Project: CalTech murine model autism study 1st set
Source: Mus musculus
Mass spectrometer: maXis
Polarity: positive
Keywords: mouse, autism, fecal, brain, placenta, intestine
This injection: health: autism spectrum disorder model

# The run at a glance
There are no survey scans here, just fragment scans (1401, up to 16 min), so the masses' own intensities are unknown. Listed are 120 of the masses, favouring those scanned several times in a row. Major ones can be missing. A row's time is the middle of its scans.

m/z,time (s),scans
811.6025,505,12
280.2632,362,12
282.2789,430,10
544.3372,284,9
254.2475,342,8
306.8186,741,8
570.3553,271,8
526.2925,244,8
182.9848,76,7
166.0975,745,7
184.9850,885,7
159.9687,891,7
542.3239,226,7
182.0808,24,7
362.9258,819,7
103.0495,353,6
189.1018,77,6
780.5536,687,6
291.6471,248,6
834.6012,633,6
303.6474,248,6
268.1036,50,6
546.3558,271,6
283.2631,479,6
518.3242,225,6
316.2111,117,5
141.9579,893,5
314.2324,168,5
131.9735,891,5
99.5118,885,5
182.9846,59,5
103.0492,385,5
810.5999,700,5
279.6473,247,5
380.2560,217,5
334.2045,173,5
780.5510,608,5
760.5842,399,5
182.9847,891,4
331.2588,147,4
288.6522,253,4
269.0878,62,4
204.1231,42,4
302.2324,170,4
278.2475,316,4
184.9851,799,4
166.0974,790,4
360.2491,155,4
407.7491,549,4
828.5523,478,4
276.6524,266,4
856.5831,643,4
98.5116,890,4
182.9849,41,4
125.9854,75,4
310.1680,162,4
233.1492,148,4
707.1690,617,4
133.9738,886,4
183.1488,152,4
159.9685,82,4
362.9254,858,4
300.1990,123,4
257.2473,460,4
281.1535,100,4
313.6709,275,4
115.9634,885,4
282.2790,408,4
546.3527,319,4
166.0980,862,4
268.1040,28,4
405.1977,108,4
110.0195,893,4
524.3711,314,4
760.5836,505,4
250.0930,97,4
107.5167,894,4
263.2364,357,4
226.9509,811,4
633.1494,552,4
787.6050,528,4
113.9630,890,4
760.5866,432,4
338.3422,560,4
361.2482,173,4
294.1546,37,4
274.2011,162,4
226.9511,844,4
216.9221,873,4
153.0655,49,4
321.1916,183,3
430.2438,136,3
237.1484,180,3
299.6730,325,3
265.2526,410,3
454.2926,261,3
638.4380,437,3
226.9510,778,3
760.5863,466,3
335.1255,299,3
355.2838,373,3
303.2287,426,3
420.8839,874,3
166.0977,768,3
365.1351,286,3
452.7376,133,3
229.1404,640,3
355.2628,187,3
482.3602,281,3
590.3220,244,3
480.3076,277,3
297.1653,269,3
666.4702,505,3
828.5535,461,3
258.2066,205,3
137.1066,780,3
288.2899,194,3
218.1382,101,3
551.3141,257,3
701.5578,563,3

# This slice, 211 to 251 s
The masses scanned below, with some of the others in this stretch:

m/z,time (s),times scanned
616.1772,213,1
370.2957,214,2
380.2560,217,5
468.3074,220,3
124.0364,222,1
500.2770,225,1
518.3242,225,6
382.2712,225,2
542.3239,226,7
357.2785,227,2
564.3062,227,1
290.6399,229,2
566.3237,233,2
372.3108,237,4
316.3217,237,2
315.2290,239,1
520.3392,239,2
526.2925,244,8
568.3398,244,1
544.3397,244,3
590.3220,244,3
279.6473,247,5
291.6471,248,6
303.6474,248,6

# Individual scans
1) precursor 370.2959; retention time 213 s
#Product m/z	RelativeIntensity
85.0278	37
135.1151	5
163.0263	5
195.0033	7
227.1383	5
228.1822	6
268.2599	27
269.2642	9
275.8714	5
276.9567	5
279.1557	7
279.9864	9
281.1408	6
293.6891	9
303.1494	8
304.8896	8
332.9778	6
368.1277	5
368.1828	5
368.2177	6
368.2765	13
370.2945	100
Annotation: Fragments: 135.1151 C10H15+, 85.0278 C4H5O2+. Tentative composition C21H40NO4+.

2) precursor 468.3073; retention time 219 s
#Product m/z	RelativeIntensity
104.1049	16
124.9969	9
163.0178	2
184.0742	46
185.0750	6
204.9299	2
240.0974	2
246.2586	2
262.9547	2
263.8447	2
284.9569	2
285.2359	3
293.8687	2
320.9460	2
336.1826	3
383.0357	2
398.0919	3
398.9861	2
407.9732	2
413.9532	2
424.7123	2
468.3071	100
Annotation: Composition C22H47NO7P+; not identified further. Estimated probability 1.00. Likely class: Glycerophospholipids.

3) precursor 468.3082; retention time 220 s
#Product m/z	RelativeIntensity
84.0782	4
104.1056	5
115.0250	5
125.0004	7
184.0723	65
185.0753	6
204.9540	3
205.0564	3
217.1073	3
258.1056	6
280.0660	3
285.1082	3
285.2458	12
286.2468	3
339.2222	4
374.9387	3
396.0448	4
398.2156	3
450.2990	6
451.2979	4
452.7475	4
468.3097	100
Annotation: Assigned product ions: 450.2990 C22H45NO6P+, 184.0723 C5H15NO4P+, 125.0004 C2H6O4P+, 104.1056 C5H14NO+. Level 3: LPC 14:0 | C22H46NO7P | [M+H]+.

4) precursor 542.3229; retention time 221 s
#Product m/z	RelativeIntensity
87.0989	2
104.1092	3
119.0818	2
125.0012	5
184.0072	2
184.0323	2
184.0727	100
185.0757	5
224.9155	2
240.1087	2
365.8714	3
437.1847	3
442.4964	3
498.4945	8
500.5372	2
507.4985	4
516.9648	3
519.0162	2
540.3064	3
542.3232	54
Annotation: Likely formula C28H48NO7P ([M+H]+, ion C28H49NO7P+). Estimated probability 0.73. Likely class: Glycerophospholipids. A better scan would help confirm this.

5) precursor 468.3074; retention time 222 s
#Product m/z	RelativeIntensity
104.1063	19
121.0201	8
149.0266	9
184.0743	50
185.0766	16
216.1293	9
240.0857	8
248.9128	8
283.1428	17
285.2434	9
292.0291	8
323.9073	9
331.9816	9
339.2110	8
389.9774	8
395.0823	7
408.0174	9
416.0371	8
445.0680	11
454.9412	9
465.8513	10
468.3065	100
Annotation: Lipid: LPC 14:0 (C22H46NO7P, [M+H]+). Branching and the place of the chain on the backbone are not determined.

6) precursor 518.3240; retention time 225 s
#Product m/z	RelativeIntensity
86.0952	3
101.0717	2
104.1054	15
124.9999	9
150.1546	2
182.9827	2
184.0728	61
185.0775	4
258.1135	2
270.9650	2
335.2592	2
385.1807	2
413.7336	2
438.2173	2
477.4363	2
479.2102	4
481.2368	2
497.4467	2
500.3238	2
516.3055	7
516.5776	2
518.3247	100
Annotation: Assigned ions: 184.0728 C5H15NO4P+, 124.9999 C2H6O4P+, 104.1054 C5H14NO+, 86.0952 C5H12N+. Lipid: LPC 18:3 (C26H48NO7P, [M+H]+).

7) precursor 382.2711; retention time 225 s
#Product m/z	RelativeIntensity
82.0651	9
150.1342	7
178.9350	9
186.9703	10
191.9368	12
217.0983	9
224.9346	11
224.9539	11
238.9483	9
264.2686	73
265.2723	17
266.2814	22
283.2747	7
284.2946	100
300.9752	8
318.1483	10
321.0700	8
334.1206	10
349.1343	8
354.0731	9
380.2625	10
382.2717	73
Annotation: Assigned product ions: 284.2946 C18H38NO+, 82.0651 C5H8N+. Tentatively the lipid SPBP 18:0;O2 (C18H40NO5P, [M+H]+).

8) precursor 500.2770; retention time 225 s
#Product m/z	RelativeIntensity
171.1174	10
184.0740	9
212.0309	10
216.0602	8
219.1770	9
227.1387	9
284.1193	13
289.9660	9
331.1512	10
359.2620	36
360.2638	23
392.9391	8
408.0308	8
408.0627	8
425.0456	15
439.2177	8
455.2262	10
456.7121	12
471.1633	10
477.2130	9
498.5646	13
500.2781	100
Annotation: Assigned ions: 360.2638 C19H39NO3P+, 227.1387 C9H24O4P+, 212.0309 C5H11NO6P+. Tentative composition C25H43NO7P+.

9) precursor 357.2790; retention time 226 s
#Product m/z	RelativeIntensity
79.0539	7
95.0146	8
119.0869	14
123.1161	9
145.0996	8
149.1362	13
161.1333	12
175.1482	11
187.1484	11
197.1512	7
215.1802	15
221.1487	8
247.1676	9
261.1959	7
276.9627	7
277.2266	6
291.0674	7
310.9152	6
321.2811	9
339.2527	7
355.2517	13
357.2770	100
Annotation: Fragment formulas: 187.1484 C14H19+, 175.1482 C13H19+, 123.1161 C9H15+. Tentative composition C24H37O2+.

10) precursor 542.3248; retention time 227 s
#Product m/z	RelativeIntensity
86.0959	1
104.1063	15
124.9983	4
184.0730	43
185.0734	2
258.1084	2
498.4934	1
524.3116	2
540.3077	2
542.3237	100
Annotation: Assigned product ions: 258.1084 C8H21NO6P+, 184.0730 C5H15NO4P+, 124.9983 C2H6O4P+, 104.1063 C5H14NO+. Fragments are those of a lysophosphatidylcholine. Mass fits LPC 20:5, C28H48NO7P, as [M+H]+.

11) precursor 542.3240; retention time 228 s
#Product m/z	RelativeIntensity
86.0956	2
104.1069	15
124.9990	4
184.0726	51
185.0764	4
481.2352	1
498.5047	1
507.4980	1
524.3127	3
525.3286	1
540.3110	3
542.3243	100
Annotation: Lipid: LPC 20:5 (C28H48NO7P, [M+H]+). The chain is known only by its carbons and double bonds.

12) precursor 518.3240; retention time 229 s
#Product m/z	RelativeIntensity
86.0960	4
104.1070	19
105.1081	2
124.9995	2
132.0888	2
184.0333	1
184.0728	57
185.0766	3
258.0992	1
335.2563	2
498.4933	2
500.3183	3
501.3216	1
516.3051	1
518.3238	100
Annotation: Assigned product ions: 184.0728 C5H15NO4P+, 104.1070 C5H14NO+. Level 3: LPC 18:3 | C26H48NO7P | [M+H]+.

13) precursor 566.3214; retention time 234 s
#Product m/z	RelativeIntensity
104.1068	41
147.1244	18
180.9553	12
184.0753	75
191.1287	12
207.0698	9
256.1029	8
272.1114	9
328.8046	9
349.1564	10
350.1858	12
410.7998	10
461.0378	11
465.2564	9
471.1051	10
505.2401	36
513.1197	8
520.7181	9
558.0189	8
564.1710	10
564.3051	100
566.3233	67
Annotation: Low-mass fragments fit 147.1244 C5H15N4O+, 104.1068 C5H14NO+.

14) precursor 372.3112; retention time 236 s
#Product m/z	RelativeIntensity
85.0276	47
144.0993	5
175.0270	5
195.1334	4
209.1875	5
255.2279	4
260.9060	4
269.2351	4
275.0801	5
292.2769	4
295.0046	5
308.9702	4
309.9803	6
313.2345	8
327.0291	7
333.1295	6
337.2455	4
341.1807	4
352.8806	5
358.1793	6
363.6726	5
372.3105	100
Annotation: Assigned product ions: 313.2345 C18H33O4+, 209.1875 C14H25O+, 85.0276 C4H5O2+. Composition C21H42NO4+; not identified further. Estimated probability 0.98. Likely class: Fatty Acyls.

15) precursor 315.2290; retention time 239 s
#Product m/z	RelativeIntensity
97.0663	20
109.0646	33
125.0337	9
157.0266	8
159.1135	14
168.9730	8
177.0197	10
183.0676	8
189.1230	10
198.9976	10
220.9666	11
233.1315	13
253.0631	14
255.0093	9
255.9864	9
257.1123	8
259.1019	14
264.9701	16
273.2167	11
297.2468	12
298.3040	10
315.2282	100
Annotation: Mass differences fit C2H2O to 273.2167.

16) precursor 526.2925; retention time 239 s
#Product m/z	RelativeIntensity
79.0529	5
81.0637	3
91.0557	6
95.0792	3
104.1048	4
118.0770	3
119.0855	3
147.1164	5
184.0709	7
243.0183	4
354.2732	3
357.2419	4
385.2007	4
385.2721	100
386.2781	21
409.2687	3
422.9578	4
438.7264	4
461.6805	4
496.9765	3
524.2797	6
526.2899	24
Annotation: Peaks explained: 243.0183 C13H8O3P+, 147.1164 C11H15+, 79.0529 C6H7+. Composition C27H45NO7P+; not identified further. Estimated probability 0.99. Likely class: Glycerophospholipids.

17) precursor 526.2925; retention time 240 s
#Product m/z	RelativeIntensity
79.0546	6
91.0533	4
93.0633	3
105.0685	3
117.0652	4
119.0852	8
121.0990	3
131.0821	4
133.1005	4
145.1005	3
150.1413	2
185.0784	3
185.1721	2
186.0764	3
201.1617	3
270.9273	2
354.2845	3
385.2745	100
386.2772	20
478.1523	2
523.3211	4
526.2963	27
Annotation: Assigned ions: 385.2745 C25H37O3+, 119.0852 C9H11+, 79.0546 C6H7+. Fragments are those of a lysophosphatidylethanolamine. Mass fits LPE 22:6, C27H44NO7P, as [M+H]+.

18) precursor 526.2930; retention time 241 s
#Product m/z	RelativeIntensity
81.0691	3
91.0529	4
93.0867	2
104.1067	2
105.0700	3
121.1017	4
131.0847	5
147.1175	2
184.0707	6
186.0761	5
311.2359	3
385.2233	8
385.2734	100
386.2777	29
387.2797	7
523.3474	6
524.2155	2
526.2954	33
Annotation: Assigned product ions: 385.2734 C25H37O3+, 186.0761 C8H12NO4+. Composition C27H45NO7P+; not identified further. Estimated probability 0.99. Likely class: Glycerophospholipids.

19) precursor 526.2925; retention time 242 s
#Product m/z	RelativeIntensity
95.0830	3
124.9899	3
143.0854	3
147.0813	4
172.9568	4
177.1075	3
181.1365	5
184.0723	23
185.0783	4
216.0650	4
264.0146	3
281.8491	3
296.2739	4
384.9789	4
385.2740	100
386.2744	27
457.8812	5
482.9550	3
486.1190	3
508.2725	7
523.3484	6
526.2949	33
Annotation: Peaks explained: 385.2740 C25H37O3+, 184.0723 C5H15NO4P+. Composition C27H45NO7P+; not identified further. Estimated probability 0.99. Likely class: Glycerophospholipids.

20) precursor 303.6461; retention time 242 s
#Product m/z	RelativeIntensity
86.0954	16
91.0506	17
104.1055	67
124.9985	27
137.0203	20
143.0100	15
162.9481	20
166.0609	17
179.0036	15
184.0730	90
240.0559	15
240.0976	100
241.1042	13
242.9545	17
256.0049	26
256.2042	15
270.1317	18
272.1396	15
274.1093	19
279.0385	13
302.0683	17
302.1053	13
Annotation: Low-mass fragments fit 86.0954 C5H12N+.

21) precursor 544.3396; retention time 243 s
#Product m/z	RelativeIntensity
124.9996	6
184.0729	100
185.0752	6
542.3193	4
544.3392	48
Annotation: Fragment formulas: 184.0729 C5H15NO4P+, 124.9996 C2H6O4P+. Likely formula C28H50NO7P ([M+H]+, ion C28H51NO7P+). Estimated probability 0.97. Likely class: Glycerophospholipids.

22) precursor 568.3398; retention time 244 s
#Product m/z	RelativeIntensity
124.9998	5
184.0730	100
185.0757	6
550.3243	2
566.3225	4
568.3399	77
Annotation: Fragment formulas: 184.0730 C5H15NO4P+, 124.9998 C2H6O4P+. Composition C30H51NO7P+; not identified further. Estimated probability 0.99.

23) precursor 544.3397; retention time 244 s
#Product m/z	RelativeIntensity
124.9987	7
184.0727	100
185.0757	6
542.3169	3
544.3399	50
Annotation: Fragment formulas: 184.0727 C5H15NO4P+, 124.9987 C2H6O4P+. Likely formula C28H50NO7P ([M+H]+, ion C28H51NO7P+). Estimated probability 0.97.

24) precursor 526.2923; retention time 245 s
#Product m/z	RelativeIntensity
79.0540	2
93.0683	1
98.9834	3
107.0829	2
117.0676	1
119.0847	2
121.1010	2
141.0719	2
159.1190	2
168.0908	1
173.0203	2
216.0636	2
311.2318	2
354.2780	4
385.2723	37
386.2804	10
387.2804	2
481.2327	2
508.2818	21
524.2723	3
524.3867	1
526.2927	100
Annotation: Assigned product ions: 508.2818 C27H43NO6P+, 481.2327 C25H38O7P+, 386.2804 C21H41NO3P+, 354.2780 C24H36NO+, 119.0847 C9H11+, 98.9834 H4O4P+. LPE 22:6, C27H44NO7P, [M+H]+; lysophosphatidylethanolamine by its class-specific fragments.

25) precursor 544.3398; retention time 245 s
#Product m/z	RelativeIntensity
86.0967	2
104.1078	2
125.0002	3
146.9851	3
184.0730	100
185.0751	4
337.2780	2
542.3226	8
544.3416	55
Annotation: Likely formula C28H50NO7P ([M+H]+, ion C28H51NO7P+). Estimated probability 0.95. Likely class: Glycerophospholipids.

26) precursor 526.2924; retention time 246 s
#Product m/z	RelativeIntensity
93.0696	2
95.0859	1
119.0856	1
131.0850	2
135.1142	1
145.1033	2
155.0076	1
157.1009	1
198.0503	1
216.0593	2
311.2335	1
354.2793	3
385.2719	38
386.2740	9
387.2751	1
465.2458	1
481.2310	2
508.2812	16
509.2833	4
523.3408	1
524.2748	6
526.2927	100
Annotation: Fragment formulas: 508.2812 C27H43NO6P+, 481.2310 C25H38O7P+, 354.2793 C24H36NO+, 131.0850 C10H11+, 93.0696 C7H9+. LPE 22:6, C27H44NO7P, [M+H]+; lysophosphatidylethanolamine by its class-specific fragments.

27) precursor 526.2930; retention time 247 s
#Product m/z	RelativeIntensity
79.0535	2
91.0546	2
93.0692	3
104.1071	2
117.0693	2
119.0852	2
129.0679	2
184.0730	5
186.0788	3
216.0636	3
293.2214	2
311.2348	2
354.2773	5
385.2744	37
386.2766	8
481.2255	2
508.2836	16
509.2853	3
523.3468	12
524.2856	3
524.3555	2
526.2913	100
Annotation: Assigned ions: 508.2836 C27H43NO6P+, 385.2744 C25H37O3+, 184.0730 C5H15NO4P+, 119.0852 C9H11+, 104.1071 C5H14NO+, 93.0692 C7H9+. Composition C27H45NO7P+; not identified further. Estimated probability 1.00. Likely class: Glycerophospholipids.

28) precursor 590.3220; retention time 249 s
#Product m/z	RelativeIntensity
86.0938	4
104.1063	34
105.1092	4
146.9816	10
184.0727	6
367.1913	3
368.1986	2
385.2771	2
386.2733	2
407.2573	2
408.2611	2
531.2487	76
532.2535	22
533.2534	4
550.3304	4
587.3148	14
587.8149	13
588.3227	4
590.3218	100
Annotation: Fragments: 550.3304 C30H49NO6P+, 531.2487 C27H41NaO7P+, 146.9816 C2H5NaO4P+, 104.1063 C5H14NO+. Likely the lipid LPC 22:6 (C30H50NO7P, [M+Na]+). Estimated probability 0.83.

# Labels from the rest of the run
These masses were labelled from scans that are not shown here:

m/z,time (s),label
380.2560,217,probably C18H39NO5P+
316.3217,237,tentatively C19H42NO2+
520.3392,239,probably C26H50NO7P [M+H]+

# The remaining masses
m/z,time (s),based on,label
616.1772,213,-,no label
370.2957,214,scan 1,tentatively C21H40NO4+
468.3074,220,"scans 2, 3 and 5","LPC 14:0, C22H46NO7P [M+H]+"
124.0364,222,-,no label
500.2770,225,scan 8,tentatively C25H43NO7P+
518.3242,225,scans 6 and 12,"LPC 18:3, C26H48NO7P [M+H]+"
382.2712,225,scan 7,"tentatively SPBP 18:0;O2, C18H40NO5P [M+H]+"
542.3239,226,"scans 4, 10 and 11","LPC 20:5, C28H48NO7P [M+H]+"
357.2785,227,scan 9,tentatively C24H37O2+
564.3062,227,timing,probably [M+Na]+ of the molecule that gives 542.3239 (LPC 20:5)
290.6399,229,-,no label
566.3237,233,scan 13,no label
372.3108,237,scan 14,C21H42NO4+
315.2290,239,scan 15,no label
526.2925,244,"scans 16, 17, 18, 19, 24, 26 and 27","LPE 22:6, C27H44NO7P [M+H]+"
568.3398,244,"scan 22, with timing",probably [M+H]+ of the molecule that gives 590.3220 (likely LPC 22:6)
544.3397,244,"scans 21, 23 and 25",probably C28H50NO7P [M+H]+
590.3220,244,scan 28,"likely LPC 22:6, C30H50NO7P [M+Na]+"
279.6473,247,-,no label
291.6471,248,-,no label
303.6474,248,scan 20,no label

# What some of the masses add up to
- At 226 s, 2 masses probably come from one molecule, LPC 20:5 (C28H48NO7P): 542.3239 [M+H]+ and 564.3062 [M+Na]+.
- At 244 s, 2 masses probably come from one molecule, likely LPC 22:6 (C30H50NO7P): 590.3220 [M+Na]+ and 568.3398 [M+H]+.